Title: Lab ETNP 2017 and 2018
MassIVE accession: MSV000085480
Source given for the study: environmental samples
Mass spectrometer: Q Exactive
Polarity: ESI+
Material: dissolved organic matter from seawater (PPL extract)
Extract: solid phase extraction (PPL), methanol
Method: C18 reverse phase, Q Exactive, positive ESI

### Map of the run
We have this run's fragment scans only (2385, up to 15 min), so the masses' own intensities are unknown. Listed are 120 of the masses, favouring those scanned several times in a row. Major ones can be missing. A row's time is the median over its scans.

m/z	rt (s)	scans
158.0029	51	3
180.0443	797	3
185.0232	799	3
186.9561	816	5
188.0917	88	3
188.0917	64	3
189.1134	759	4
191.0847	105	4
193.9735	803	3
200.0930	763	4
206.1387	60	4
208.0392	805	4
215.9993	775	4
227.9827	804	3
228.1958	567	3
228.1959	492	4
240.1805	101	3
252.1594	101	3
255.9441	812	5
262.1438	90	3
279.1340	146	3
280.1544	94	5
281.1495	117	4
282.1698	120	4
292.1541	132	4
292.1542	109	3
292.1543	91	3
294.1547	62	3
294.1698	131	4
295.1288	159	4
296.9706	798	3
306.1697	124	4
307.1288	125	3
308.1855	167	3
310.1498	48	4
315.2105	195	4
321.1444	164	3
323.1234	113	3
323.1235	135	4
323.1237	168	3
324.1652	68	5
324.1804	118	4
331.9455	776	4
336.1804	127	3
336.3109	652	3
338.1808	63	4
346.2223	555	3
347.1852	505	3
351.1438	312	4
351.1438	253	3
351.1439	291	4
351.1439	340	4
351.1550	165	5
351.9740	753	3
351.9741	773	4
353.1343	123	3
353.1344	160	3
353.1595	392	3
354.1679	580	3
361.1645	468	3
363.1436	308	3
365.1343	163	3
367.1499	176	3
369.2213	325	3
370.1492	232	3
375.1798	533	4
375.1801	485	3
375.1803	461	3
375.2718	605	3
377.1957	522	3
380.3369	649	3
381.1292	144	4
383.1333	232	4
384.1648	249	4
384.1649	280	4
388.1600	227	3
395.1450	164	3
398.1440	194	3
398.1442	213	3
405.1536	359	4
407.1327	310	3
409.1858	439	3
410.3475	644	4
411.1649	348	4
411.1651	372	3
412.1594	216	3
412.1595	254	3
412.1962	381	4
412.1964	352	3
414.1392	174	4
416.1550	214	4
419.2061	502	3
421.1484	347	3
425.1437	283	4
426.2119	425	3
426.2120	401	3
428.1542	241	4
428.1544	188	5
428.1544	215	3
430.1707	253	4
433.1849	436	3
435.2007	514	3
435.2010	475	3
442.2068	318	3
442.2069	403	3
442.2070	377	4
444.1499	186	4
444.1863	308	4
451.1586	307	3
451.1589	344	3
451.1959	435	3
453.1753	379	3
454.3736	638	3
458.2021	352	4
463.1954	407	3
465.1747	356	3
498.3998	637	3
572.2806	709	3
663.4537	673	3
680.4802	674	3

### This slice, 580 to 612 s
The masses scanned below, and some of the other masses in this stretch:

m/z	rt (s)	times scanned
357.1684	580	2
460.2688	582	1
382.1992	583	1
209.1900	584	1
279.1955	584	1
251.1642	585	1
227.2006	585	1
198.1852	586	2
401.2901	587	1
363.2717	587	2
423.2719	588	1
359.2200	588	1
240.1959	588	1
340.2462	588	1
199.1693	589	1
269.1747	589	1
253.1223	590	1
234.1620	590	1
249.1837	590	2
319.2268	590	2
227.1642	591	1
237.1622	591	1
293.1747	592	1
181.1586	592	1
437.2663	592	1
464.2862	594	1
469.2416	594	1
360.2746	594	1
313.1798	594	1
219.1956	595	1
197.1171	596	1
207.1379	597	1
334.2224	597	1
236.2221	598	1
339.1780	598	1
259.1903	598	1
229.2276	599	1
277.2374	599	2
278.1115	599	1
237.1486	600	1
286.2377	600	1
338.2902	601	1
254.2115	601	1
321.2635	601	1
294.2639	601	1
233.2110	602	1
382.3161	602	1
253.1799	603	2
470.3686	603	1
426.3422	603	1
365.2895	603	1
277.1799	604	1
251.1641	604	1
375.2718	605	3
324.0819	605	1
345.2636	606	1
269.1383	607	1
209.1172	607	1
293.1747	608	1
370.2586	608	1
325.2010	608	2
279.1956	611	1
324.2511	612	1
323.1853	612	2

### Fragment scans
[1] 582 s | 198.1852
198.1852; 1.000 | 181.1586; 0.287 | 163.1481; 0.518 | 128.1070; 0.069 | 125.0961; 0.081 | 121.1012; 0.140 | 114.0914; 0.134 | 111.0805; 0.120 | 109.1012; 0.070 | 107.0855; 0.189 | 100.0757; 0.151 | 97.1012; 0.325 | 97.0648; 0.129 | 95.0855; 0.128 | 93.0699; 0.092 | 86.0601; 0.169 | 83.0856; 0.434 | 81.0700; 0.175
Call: Ion formula C12H24NO+; adduct and structure open. Estimated probability 1.00.
Fragment ions:
- 81.0700 = C6H9+
- 83.0856 = C6H11+
- 86.0601 = C4H8NO+
- 93.0699 = C7H9+
- 95.0855 = C7H11+
- 97.0648 = C6H9O+
- 97.1012 = C7H13+
- 100.0757 = C5H10NO+ (C7H14 lost)
- 107.0855 = C8H11+
- 109.1012 = C8H13+ (C4H11NO lost)
- 111.0805 = C7H11O+ (C5H13N lost)
- 114.0914 = C6H12NO+ (C6H12 lost)
- 121.1012 = C9H13+
- 125.0961 = C8H13O+ (C4H11N lost)
- 128.1070 = C7H14NO+ (C5H10 lost)
- 163.1481 = C12H19+ (H2O + NH3 lost)
- 181.1586 = C12H21O+ (NH3 lost)
- 198.1852 = C12H24NO+ precursor

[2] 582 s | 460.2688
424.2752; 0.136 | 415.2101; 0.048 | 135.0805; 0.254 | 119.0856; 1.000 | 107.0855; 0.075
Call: Ion formula probably C26H38NO6+. This ion alone may not settle the call. Estimated probability 0.65.
Fragment ions:
- 107.0855 = C8H11+
- 119.0856 = C9H11+
- 135.0805 = C9H11O+

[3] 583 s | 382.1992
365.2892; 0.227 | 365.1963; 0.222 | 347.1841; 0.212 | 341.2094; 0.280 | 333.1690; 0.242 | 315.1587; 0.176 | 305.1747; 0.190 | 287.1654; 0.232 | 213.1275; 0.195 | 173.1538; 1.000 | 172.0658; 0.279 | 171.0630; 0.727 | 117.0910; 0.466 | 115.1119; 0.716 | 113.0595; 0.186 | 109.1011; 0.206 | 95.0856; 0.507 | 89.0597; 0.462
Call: Ion formula probably C21H29NNaO4+. This ion alone may not settle the call. Estimated probability 0.83.
Fragment ions:
- 95.0856 = C7H11+
- 109.1011 = C8H13+
- 113.0595 = C6H9O2+
- 115.1119 = C7H15O+
- 117.0910 = C6H13O2+
- 171.0630 = C6H12NaO4+
- 173.1538 = C10H21O2+
- 213.1275 = C15H17O+
- 305.1747 = C18H25O4+ (C3H4NNa lost)
- 315.1587 = C19H23O4+ (C2H6NNa lost)
- 365.1963 = C21H28NNaO3+•

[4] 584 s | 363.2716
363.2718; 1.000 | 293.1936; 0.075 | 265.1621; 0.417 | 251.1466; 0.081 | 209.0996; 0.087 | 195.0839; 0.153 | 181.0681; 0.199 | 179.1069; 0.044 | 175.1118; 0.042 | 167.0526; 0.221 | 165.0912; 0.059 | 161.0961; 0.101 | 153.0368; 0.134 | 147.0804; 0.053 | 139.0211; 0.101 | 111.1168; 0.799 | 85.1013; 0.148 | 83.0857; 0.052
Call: Ion formula probably C23H39OS+. Estimated probability 0.75.
Fragment ions:
- 83.0857 = C6H11+
- 85.1013 = C6H13+
- 111.1168 = C8H15+
- 139.0211 = C7H7OS+
- 147.0804 = C10H11O+
- 153.0368 = C8H9OS+
- 161.0961 = C11H13O+
- 167.0526 = C9H11OS+
- 175.1118 = C12H15O+
- 181.0681 = C10H13OS+
- 195.0839 = C11H15OS+
- 209.0996 = C12H17OS+
- 251.1466 = C15H23OS+
- 265.1621 = C16H25OS+ (C7H14 lost)
- 293.1936 = C18H29OS+ (C5H10 lost)
- 363.2718 = C23H39OS+ precursor

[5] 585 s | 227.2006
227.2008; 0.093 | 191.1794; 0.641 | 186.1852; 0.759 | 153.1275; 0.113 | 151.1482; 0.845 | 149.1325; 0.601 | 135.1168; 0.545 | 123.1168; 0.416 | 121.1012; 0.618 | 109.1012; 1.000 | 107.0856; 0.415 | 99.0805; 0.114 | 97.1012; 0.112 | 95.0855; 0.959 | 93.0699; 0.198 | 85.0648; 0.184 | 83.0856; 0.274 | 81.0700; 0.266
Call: Likely formula C14H26O2 ([M+H]+, ion C14H27O2+). Estimated probability 0.98.
Fragment ions:
- 81.0700 = C6H9+
- 83.0856 = C6H11+
- 85.0648 = C5H9O+
- 93.0699 = C7H9+
- 95.0855 = C7H11+
- 97.1012 = C7H13+
- 99.0805 = C6H11O+
- 107.0856 = C8H11+
- 109.1012 = C8H13+
- 121.1012 = C9H13+
- 123.1168 = C9H15+
- 149.1325 = C11H17+
- 151.1482 = C11H19+ (C3H8O2 lost)
- 153.1275 = C10H17O+ (C4H10O lost)
- 191.1794 = C14H23+ (2 H2O lost)
- 227.2008 = C14H27O2+ precursor

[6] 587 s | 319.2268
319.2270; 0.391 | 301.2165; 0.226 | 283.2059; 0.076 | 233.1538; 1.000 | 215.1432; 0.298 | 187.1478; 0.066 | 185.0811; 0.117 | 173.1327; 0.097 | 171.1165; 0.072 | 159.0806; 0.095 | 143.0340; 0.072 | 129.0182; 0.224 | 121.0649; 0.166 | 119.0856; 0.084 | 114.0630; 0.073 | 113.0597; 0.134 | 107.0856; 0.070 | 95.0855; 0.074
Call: Ion formula C20H31O3+; adduct and structure open. Estimated probability 1.00.
Fragment ions:
- 95.0855 = C7H11+
- 107.0856 = C8H11+
- 113.0597 = C6H9O2+
- 119.0856 = C9H11+
- 121.0649 = C8H9O+
- 159.0806 = C11H11O+
- 171.1165 = C13H15+
- 173.1327 = C13H17+
- 187.1478 = C14H19+
- 215.1432 = C15H19O+
- 233.1538 = C15H21O2+ (C5H10O lost)
- 283.2059 = C20H27O+ (2 H2O lost)
- 301.2165 = C20H29O2+ (H2O lost)
- 319.2270 = C20H31O3+ precursor

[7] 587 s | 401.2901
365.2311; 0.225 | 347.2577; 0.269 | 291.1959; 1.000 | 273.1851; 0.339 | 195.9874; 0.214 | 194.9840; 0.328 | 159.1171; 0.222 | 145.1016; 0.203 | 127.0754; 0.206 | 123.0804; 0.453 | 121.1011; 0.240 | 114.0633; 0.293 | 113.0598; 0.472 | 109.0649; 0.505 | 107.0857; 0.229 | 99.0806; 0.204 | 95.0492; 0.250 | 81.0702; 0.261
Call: Ion formula probably C22H41O6+. This scan alone may not settle the call. Estimated probability 0.87.
Fragment ions:
- 81.0702 = C6H9+
- 95.0492 = C6H7O+
- 99.0806 = C6H11O+
- 107.0857 = C8H11+
- 109.0649 = C7H9O+
- 113.0598 = C6H9O2+
- 121.1011 = C9H13+
- 123.0804 = C8H11O+
- 127.0754 = C7H11O2+
- 145.1016 = C11H13+
- 159.1171 = C12H15+
- 347.2577 = C22H35O3+ (3 H2O lost)

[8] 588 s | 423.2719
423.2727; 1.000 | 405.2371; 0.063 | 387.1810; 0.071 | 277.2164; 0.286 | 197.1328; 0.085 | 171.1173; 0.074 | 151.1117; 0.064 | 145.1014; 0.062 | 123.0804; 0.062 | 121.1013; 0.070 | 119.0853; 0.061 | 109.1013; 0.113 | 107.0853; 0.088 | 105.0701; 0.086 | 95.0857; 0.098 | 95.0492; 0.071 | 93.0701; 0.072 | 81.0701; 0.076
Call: Ion formula probably C22H40NaO6+. This ion alone may not settle the call. Estimated probability 0.83.
Fragment ions:
- 81.0701 = C6H9+
- 93.0701 = C7H9+
- 95.0492 = C6H7O+
- 95.0857 = C7H11+
- 105.0701 = C8H9+
- 107.0853 = C8H11+
- 109.1013 = C8H13+
- 119.0853 = C9H11+
- 121.1013 = C9H13+
- 123.0804 = C8H11O+
- 145.1014 = C11H13+
- 151.1117 = C10H15O+
- 171.1173 = C13H15+
- 197.1328 = C15H17+
- 277.2164 = C18H29O2+
- 423.2727 = C22H40NaO6+ precursor

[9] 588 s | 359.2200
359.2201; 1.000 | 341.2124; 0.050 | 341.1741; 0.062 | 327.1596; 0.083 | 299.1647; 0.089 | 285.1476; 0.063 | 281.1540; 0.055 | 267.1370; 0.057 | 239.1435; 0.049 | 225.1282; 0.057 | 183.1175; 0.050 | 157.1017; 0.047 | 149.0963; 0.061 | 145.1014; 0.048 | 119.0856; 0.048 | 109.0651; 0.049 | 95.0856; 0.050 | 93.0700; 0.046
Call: Ion formula probably C20H32NaO4+. This ion alone may not settle the call. Estimated probability 0.67.
Fragment ions:
- 93.0700 = C7H9+
- 95.0856 = C7H11+
- 109.0651 = C7H9O+
- 119.0856 = C9H11+
- 145.1014 = C11H13+
- 149.0963 = C10H13O+
- 157.1017 = C12H13+
- 183.1175 = C14H15+
- 239.1435 = C17H19O+
- 359.2201 = C20H32NaO4+ precursor

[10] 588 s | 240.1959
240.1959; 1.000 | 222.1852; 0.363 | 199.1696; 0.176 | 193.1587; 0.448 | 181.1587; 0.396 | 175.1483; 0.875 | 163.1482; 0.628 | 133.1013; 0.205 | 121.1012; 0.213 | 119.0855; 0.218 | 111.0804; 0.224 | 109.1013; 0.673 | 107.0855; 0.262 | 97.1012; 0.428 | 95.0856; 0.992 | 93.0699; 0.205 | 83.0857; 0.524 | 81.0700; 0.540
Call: Ion formula C14H26NO2+; adduct and structure open. Estimated probability 1.00.
Fragment ions:
- 81.0700 = C6H9+
- 83.0857 = C6H11+
- 93.0699 = C7H9+
- 95.0856 = C7H11+
- 97.1012 = C7H13+
- 107.0855 = C8H11+
- 109.1013 = C8H13+
- 111.0804 = C7H11O+
- 119.0855 = C9H11+
- 121.1012 = C9H13+
- 163.1482 = C12H19+ (C2H7NO2 lost)
- 175.1483 = C13H19+
- 181.1587 = C12H21O+ (C2H5NO lost)
- 193.1587 = C13H21O+ (CH5NO lost)
- 199.1696 = C12H23O2+ (C2H3N lost)
- 222.1852 = C14H24NO+ (H2O lost)
- 240.1959 = C14H26NO2+ precursor

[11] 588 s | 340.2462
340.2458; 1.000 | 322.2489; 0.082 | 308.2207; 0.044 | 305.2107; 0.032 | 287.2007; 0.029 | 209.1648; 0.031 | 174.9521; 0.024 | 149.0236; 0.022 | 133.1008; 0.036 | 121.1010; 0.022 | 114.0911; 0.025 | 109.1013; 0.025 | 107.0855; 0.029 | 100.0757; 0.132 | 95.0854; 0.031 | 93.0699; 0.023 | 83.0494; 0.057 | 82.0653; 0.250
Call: Ion formula probably C17H35NNaO4+. This ion alone may not settle the call. Estimated probability 0.83.
Fragment ions:
- 82.0653 = C5H8N+
- 83.0494 = C5H7O+
- 93.0699 = C7H9+
- 95.0854 = C7H11+
- 100.0757 = C5H10NO+
- 107.0855 = C8H11+
- 109.1013 = C8H13+
- 114.0911 = C6H12NO+
- 121.1010 = C9H13+
- 133.1008 = C10H13+
- 308.2207 = C16H31NNaO3+ (CH4O lost)
- 340.2458 = C17H35NNaO4+ precursor

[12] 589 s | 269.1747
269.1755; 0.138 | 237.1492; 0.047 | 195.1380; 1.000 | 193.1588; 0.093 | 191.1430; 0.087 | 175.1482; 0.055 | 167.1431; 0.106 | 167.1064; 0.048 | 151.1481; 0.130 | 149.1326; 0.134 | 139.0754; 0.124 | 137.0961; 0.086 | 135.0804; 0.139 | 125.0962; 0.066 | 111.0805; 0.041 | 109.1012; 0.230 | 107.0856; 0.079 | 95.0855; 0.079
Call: Likely formula C15H24O4 ([M+H]+, ion C15H25O4+). Estimated probability 0.91.
Fragment ions:
- 95.0855 = C7H11+
- 107.0856 = C8H11+
- 109.1012 = C8H13+
- 111.0805 = C7H11O+
- 125.0962 = C8H13O+
- 135.0804 = C9H11O+
- 137.0961 = C9H13O+
- 139.0754 = C8H11O2+
- 149.1326 = C11H17+
- 151.1481 = C11H19+
- 167.1064 = C10H15O2+
- 167.1431 = C11H19O+
- 175.1482 = C13H19+ (C2H6O4 lost)
- 191.1430 = C13H19O+ (C2H6O3 lost)
- 193.1588 = C13H21O+ (C2H4O3 lost)
- 195.1380 = C12H19O2+ (C3H6O2 lost)
- 237.1492 = C14H21O3+ (CH4O lost)
- 269.1755 = C15H25O4+ precursor

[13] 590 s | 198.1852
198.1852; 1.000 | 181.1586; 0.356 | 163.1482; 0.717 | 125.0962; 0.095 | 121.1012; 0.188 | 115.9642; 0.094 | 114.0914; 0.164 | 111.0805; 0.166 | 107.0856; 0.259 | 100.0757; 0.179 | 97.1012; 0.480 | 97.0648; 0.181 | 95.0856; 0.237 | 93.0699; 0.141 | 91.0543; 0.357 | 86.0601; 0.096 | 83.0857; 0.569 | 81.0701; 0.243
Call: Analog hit: 3-hydroxylauric acid | CCCCCCCCCC(O)CC(=O)O | [M+H-H2O]+ | delta -0.9840 | +HN -O. That gives C12H24NO+. Suggests O replaced by NH (such as acid to amide). The link is tentative.
Fragment ions:
- 81.0701 = C6H9+
- 83.0857 = C6H11+
- 86.0601 = C4H8NO+
- 93.0699 = C7H9+
- 95.0856 = C7H11+
- 97.0648 = C6H9O+
- 97.1012 = C7H13+
- 100.0757 = C5H10NO+ (C7H14 lost)
- 107.0856 = C8H11+
- 111.0805 = C7H11O+ (C5H13N lost)
- 114.0914 = C6H12NO+ (C6H12 lost)
- 121.1012 = C9H13+
- 125.0962 = C8H13O+ (C4H11N lost)
- 163.1482 = C12H19+ (H2O + NH3 lost)
- 181.1586 = C12H21O+ (NH3 lost)
- 198.1852 = C12H24NO+ precursor

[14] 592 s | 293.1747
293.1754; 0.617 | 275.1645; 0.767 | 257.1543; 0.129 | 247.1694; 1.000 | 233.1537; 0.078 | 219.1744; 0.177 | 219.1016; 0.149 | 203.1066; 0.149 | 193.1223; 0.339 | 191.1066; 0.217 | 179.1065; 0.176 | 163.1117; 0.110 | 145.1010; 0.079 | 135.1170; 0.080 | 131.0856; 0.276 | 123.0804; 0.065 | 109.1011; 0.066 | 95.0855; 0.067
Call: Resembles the [M+H]+ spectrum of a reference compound (CC(C(=O)O)=C1CCC2(C)CCC(=O)C(C)C2C1=O, m/z 265.1434); the precursor differs by +C2H4. Likely C17H24O4, observed as [M+H]+. The formula is firmer than the structure.
Fragment ions:
- 95.0855 = C7H11+
- 109.1011 = C8H13+
- 123.0804 = C8H11O+
- 131.0856 = C10H11+
- 135.1170 = C10H15+
- 145.1010 = C11H13+
- 163.1117 = C11H15O+
- 179.1065 = C11H15O2+
- 191.1066 = C12H15O2+
- 219.1744 = C15H23O+ (C2H2O3 lost)
- 233.1537 = C15H21O2+ (C2H4O2 lost)
- 247.1694 = C16H23O2+ (CH2O2 lost)
- 257.1543 = C17H21O2+ (2 H2O lost)
- 275.1645 = C17H23O3+ (H2O lost)
- 293.1754 = C17H25O4+ precursor

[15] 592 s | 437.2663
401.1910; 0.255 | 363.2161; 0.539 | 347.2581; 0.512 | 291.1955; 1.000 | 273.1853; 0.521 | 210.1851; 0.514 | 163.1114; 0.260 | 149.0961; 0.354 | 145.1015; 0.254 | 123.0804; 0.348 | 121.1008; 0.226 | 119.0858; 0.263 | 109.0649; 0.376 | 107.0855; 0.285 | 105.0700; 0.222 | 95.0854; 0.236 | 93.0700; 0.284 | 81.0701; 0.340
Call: Ion formula probably C23H37N2O6+. This ion alone may not settle the call. Estimated probability 0.57.
Fragment ions:
- 81.0701 = C6H9+
- 93.0700 = C7H9+
- 95.0854 = C7H11+
- 105.0700 = C8H9+
- 107.0855 = C8H11+
- 109.0649 = C7H9O+
- 119.0858 = C9H11+
- 121.1008 = C9H13+
- 123.0804 = C8H11O+
- 145.1015 = C11H13+
- 149.0961 = C10H13O+
- 163.1114 = C11H15O+
- 210.1851 = C13H24NO+
- 273.1853 = C18H25O2+
- 291.1955 = C18H27O3+
- 347.2581 = C22H35O3+ (CH2N2O3 lost)
- 363.2161 = C21H31O5+ (C2H6N2O lost)

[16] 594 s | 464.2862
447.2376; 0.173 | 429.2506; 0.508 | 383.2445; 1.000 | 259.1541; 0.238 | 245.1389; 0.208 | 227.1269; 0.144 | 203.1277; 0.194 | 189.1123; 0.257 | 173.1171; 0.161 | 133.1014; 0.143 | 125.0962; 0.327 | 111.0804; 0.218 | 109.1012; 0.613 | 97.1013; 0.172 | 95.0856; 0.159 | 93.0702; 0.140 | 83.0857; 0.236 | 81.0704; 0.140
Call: Ion formula C22H42NO9+; adduct and structure open. Estimated probability 1.00.
Fragment ions:
- 81.0704 = C6H9+
- 83.0857 = C6H11+
- 93.0702 = C7H9+
- 95.0856 = C7H11+
- 97.1013 = C7H13+
- 109.1012 = C8H13+
- 111.0804 = C7H11O+
- 125.0962 = C8H13O+
- 133.1014 = C10H13+
- 173.1171 = C9H17O3+
- 189.1123 = C9H17O4+
- 203.1277 = C10H19O4+
- 245.1389 = C12H21O5+
- 259.1541 = C13H23O5+

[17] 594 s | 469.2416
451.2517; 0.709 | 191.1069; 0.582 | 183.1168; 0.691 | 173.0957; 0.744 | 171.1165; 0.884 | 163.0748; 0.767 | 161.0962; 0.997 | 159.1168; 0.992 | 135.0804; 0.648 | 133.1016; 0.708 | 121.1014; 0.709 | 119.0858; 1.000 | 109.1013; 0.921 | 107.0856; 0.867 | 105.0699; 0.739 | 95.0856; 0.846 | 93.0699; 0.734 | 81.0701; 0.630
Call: Likely formula C22H38O9 ([M+Na]+, ion C22H38NaO9+). This scan alone may not settle the call. Estimated probability 0.86.
Fragment ions:
- 81.0701 = C6H9+
- 93.0699 = C7H9+
- 95.0856 = C7H11+
- 105.0699 = C8H9+
- 107.0856 = C8H11+
- 109.1013 = C8H13+
- 119.0858 = C9H11+
- 121.1014 = C9H13+
- 133.1016 = C10H13+
- 135.0804 = C9H11O+
- 159.1168 = C12H15+
- 161.0962 = C11H13O+
- 163.0748 = C10H11O2+
- 171.1165 = C13H15+
- 173.0957 = C12H13O+
- 183.1168 = C14H15+
- 191.1069 = C12H15O2+

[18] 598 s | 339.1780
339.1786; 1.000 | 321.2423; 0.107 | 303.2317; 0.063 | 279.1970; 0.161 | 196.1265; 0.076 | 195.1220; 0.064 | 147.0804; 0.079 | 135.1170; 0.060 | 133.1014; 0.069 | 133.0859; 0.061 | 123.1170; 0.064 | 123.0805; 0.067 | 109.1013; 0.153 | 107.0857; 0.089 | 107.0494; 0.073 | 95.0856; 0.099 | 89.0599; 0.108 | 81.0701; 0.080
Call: Likely formula C16H28O6 ([M+Na]+, ion C16H28NaO6+). Estimated probability 0.93. Likely class: Fatty Acyls. This ion alone may not settle the call.
Fragment ions:
- 81.0701 = C6H9+
- 89.0599 = C4H9O2+
- 95.0856 = C7H11+
- 107.0494 = C7H7O+
- 107.0857 = C8H11+
- 109.1013 = C8H13+
- 123.0805 = C8H11O+
- 123.1170 = C9H15+
- 133.0859 = C6H13O3+
- 133.1014 = C10H13+
- 135.1170 = C10H15+
- 147.0804 = C10H11O+
- 195.1220 = C8H19O5+
- 339.1786 = C16H28NaO6+ precursor

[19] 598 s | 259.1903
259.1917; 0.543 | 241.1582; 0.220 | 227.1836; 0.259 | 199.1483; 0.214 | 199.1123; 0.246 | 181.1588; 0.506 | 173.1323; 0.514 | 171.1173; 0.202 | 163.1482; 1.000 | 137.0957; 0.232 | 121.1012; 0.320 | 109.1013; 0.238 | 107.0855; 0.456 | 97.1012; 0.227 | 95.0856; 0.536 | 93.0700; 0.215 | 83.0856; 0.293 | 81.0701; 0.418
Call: Likely formula C14H26O4 ([M+H]+, ion C14H27O4+). Estimated probability 0.93.
Structure candidates for C14H26O4 [M+H]+, most likely first:
- 12-acetyloxydodecanoic acid, CC(=O)OCCCCCCCCCCCC(=O)O 0.20
- something else 0.80
Fragment ions:
- 81.0701 = C6H9+
- 83.0856 = C6H11+
- 93.0700 = C7H9+
- 95.0856 = C7H11+
- 97.1012 = C7H13+
- 107.0855 = C8H11+
- 109.1013 = C8H13+
- 121.1012 = C9H13+
- 137.0957 = C9H13O+
- 163.1482 = C12H19+
- 171.1173 = C13H15+
- 173.1323 = C13H17+
- 181.1588 = C12H21O+ (C2H6O3 lost)
- 259.1917 = C14H27O4+ precursor

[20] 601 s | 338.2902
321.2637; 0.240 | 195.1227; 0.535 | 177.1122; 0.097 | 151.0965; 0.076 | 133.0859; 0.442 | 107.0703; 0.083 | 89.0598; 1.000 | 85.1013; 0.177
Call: Likely formula C17H36O5 ([M+NH4]+, ion C17H40NO5+). Estimated probability 1.00. Likely class: Organooxygen compounds.
Structure candidates for C17H36O5 [M+NH4]+, most likely first:
- 2-[2-[2-(2-nonoxyethoxy)ethoxy]ethoxy]ethanol, CCCCCCCCCOCCOCCOCCOCCO 0.34
- 2-[2-[2-[2-(7-methyloctoxy)ethoxy]ethoxy]ethoxy]ethanol, CC(C)CCCCCCOCCOCCOCCOCCO 0.06
- something else 0.60
Fragment ions:
- 85.1013 = C6H13+
- 107.0703 = C4H11O3+
- 151.0965 = C6H15O4+
- 195.1227 = C8H19O5+
- 321.2637 = C17H37O5+ (NH3 lost)

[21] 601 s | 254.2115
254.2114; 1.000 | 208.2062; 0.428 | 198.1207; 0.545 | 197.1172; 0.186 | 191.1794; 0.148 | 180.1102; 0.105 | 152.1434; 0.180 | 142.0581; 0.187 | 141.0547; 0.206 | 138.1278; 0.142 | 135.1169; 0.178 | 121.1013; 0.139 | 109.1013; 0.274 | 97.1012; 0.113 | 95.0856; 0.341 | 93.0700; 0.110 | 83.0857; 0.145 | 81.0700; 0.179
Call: Ion formula C15H28NO2+; adduct and structure open. Estimated probability 0.90.
Fragment ions:
- 81.0700 = C6H9+
- 83.0857 = C6H11+
- 93.0700 = C7H9+
- 95.0856 = C7H11+
- 97.1012 = C7H13+
- 109.1013 = C8H13+
- 121.1013 = C9H13+
- 135.1169 = C10H15+
- 138.1278 = C9H16N+
- 152.1434 = C10H18N+
- 191.1794 = C14H23+ (CH5NO2 lost)
- 208.2062 = C14H26N+ (CH2O2 lost)
- 254.2114 = C15H28NO2+ precursor

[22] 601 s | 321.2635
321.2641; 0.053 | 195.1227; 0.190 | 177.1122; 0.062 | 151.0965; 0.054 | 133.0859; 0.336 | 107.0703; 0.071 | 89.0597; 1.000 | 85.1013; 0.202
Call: Elutes with scan 20, and the two masses fit one molecule, C17H36O5, as [M+NH4]+ there and [M+H]+ here. So this ion is probably C17H37O5+.
Fragment ions:
- 85.1013 = C6H13+
- 107.0703 = C4H11O3+
- 151.0965 = C6H15O4+
- 195.1227 = C8H19O5+
- 321.2641 = C17H37O5+ precursor

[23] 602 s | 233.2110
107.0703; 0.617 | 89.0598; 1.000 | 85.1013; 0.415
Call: Likely formula C13H28O3 ([M+H]+, ion C13H29O3+). Estimated probability 0.99.
Structure candidates for C13H28O3 [M+H]+, most likely first:
- 2-(2-nonoxyethoxy)ethanol, CCCCCCCCCOCCOCCO 0.27
- 2-[2-(7-methyloctoxy)ethoxy]ethanol, CC(C)CCCCCCOCCOCCO 0.10
- something else 0.63
Fragment ions:
- 85.1013 = C6H13+
- 107.0703 = C4H11O3+

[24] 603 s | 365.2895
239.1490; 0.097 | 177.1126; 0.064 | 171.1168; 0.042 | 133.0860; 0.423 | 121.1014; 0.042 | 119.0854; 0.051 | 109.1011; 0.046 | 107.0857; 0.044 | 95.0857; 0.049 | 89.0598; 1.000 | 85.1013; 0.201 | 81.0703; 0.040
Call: Likely formula C19H40O6 ([M+H]+, ion C19H41O6+). Estimated probability 0.97. Likely class: Organooxygen compounds.
Structure candidates for C19H40O6 [M+H]+, most likely first:
- 3,6,9,12,15-Pentaoxatetracosan-1-ol, CCCCCCCCCOCCOCCOCCOCCOCCO 0.44
- CCCCCC(C)CCOCCOCCOCCOCCOCCO 0.06
- CCCCCCC(C)COCCOCCOCCOCCOCCO 0.04
- CC(C)CCCCCCOCCOCCOCCOCCOCCO 0.04
- CCC(C)CCCCCOCCOCCOCCOCCOCCO 0.03
- something else 0.39
Fragment ions:
- 81.0703 = C6H9+
- 85.1013 = C6H13+
- 89.0598 = C4H9O2+
- 95.0857 = C7H11+
- 107.0857 = C8H11+
- 109.1011 = C8H13+
- 119.0854 = C9H11+
- 121.1014 = C9H13+
- 133.0860 = C6H13O3+
- 171.1168 = C13H15+
- 177.1126 = C8H17O4+
- 239.1490 = C10H23O6+

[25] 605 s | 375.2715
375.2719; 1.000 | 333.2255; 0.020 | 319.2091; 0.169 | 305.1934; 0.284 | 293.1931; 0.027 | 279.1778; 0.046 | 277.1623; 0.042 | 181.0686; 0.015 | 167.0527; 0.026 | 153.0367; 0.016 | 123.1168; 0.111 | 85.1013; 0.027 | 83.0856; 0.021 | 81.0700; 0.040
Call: Neutral losses: C4H8 to 319.2091. Fragments with one fitting formula: 123.1168 C9H15+, 85.1013 C6H13+, 83.0856 C6H11+, 81.0700 C6H9+. Tentative formulas, best first: C24H39OS+ 0.49.

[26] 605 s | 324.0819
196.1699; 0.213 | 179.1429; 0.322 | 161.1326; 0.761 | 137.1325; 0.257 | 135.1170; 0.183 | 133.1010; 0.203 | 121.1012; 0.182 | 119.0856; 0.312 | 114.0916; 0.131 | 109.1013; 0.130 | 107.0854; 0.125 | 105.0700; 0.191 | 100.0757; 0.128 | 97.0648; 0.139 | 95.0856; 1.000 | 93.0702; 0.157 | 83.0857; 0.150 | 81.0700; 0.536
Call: Formula only (level 4): C16H18ClNO2S, [M+H]+.
Fragment ions:
- 81.0700 = C6H9+
- 83.0857 = C6H11+
- 93.0702 = C7H9+
- 95.0856 = C7H11+
- 97.0648 = C6H9O+
- 100.0757 = C5H10NO+
- 105.0700 = C8H9+
- 107.0854 = C8H11+
- 109.1013 = C8H13+
- 114.0916 = C6H12NO+
- 119.0856 = C9H11+
- 121.1012 = C9H13+
- 133.1010 = C10H13+
- 135.1170 = C10H15+
- 137.1325 = C10H17+
- 161.1326 = C12H17+

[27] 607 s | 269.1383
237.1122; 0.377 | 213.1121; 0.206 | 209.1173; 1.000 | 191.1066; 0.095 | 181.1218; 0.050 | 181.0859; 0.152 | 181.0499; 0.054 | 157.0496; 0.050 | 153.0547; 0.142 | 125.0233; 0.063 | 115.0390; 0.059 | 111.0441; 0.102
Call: Ion formula C14H21O5+; adduct and structure open. Estimated probability 1.00.
Fragment ions:
- 111.0441 = C6H7O2+
- 115.0390 = C5H7O3+
- 125.0233 = C6H5O3+
- 153.0547 = C8H9O3+
- 157.0496 = C7H9O4+
- 181.0499 = C9H9O4+ (C5H12O lost)
- 181.0859 = C10H13O3+ (C4H8O2 lost)
- 181.1218 = C11H17O2+ (C3H4O3 lost)
- 191.1066 = C12H15O2+ (C2H6O3 lost)
- 209.1173 = C12H17O3+ (C2H4O2 lost)
- 213.1121 = C11H17O4+ (C3H4O lost)
- 237.1122 = C13H17O4+ (CH4O lost)

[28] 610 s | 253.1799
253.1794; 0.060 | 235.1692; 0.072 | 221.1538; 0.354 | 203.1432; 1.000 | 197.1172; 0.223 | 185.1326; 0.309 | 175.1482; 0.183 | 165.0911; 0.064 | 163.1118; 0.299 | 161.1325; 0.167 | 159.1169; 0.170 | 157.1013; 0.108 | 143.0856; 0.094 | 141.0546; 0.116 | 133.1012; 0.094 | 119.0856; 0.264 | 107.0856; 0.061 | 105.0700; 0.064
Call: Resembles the [M+H]+ spectrum of Terrecyclic Acid (C=C1C(=O)CC2C3CCC(C(=O)O)C12CC3(C)C, m/z 249.1485); the precursor differs by +H4. Formula C15H24O3, [M+H]+. Probably four more hydrogens; the site is not known. The link is tentative.
Fragment ions:
- 105.0700 = C8H9+
- 107.0856 = C8H11+
- 119.0856 = C9H11+
- 133.1012 = C10H13+
- 157.1013 = C12H13+
- 159.1169 = C12H15+
- 161.1325 = C12H17+ (C3H8O3 lost)
- 165.0911 = C10H13O2+ (C5H12O lost)
- 175.1482 = C13H19+ (C2H6O3 lost)
- 185.1326 = C14H17+
- 197.1172 = C11H17O3+ (C4H8 lost)
- 203.1432 = C14H19O+
- 221.1538 = C14H21O2+ (CH4O lost)
- 235.1692 = C15H23O2+ (H2O lost)
- 253.1794 = C15H25O3+ precursor

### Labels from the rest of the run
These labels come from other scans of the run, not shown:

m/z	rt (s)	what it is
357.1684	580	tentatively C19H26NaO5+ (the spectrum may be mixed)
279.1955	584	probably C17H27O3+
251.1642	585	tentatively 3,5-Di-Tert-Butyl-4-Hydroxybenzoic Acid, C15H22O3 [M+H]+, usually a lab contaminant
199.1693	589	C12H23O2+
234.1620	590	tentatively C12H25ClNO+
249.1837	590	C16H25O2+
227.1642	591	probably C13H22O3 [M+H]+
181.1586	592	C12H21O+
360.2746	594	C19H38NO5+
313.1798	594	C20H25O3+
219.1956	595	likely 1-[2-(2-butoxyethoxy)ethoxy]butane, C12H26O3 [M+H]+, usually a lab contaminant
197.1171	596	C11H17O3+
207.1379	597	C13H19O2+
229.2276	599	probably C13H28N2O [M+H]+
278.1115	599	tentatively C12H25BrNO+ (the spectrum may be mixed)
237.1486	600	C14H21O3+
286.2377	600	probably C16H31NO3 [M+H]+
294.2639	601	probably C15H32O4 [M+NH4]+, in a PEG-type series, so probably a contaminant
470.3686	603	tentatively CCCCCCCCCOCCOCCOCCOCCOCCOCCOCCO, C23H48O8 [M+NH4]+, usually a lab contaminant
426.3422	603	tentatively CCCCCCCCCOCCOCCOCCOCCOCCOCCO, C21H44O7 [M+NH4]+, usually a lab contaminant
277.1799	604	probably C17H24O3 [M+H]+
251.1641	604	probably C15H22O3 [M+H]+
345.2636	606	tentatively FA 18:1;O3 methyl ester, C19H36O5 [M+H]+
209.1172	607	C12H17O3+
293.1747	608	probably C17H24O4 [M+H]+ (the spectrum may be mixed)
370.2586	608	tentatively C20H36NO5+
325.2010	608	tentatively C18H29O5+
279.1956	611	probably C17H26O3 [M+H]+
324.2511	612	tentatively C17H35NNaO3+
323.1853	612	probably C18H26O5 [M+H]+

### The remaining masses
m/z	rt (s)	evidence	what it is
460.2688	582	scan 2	tentatively C26H38NO6+
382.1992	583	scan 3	tentatively C21H29NNaO4+
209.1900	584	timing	probably [M+H-H2O]+ of the molecule that gives 227.2006 (C14H26O2)
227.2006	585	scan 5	probably C14H26O2 [M+H]+
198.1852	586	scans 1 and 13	C12H24NO+
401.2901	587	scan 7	tentatively C22H41O6+
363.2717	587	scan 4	tentatively C23H39OS+
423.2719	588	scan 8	tentatively C22H40NaO6+
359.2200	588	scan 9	tentatively C20H32NaO4+
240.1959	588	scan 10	C14H26NO2+
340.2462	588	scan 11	tentatively C17H35NNaO4+
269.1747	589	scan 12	probably C15H24O4 [M+H]+
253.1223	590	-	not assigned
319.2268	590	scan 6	C20H31O3+
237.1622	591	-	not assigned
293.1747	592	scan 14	probably C17H24O4 [M+H]+
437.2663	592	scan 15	tentatively C23H37N2O6+
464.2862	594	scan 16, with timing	probably [M+NH4]+ of the molecule that gives 469.2416 (C22H38O9)
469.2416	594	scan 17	probably C22H38O9 [M+Na]+
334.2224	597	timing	probably [M+NH4]+ of the molecule that gives 339.1780 (C16H28O6)
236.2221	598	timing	probably [M+NH4]+ of the molecule that gives 219.1956 (likely 1-[2-(2-butoxyethoxy)ethoxy]butane), usually a lab contaminant
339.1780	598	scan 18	probably C16H28O6 [M+Na]+
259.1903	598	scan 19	probably C14H26O4 [M+H]+
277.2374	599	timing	probably [M+H]+ of the molecule that gives 294.2639 (C15H32O4), in a PEG-type series, so probably a contaminant
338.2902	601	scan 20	probably C17H36O5 [M+NH4]+, in a PEG-type series, so probably a contaminant
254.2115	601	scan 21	C15H28NO2+
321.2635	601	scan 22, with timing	probably [M+H]+ of the molecule that gives 338.2902 (C17H36O5), in a PEG-type series, so probably a contaminant
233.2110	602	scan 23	probably C13H28O3 [M+H]+
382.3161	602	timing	probably [M+NH4]+ of the molecule that gives 365.2895 (C19H40O6)
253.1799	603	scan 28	probably C15H24O3 [M+H]+
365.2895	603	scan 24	probably C19H40O6 [M+H]+
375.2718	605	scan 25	not assigned
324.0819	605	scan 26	probably C16H18ClNO2S [M+H]+
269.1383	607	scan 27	C14H21O5+

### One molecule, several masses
- At 585 s, 2 masses probably come from one molecule, C14H26O2: 227.2006 [M+H]+ and 209.1900 [M+H-H2O]+.
- At 594 s, 2 masses probably come from one molecule, C22H38O9: 469.2416 [M+Na]+ and 464.2862 [M+NH4]+.
- At 595 s, 2 masses probably come from one molecule, likely 1-[2-(2-butoxyethoxy)ethoxy]butane (C12H26O3), usually a lab contaminant: 219.1956 [M+H]+ and 236.2221 [M+NH4]+.
- At 598 s, 2 masses probably come from one molecule, C16H28O6: 339.1780 [M+Na]+ and 334.2224 [M+NH4]+.
- At 601 s, 2 masses probably come from one molecule, C17H36O5, in a PEG-type series, so probably a contaminant: 338.2902 [M+NH4]+ and 321.2635 [M+H]+.
- At 601 s, 2 masses probably come from one molecule, C15H32O4, in a PEG-type series, so probably a contaminant: 294.2639 [M+NH4]+ and 277.2374 [M+H]+.
- At 603 s, 2 masses probably come from one molecule, C19H40O6: 365.2895 [M+H]+ and 382.3161 [M+NH4]+.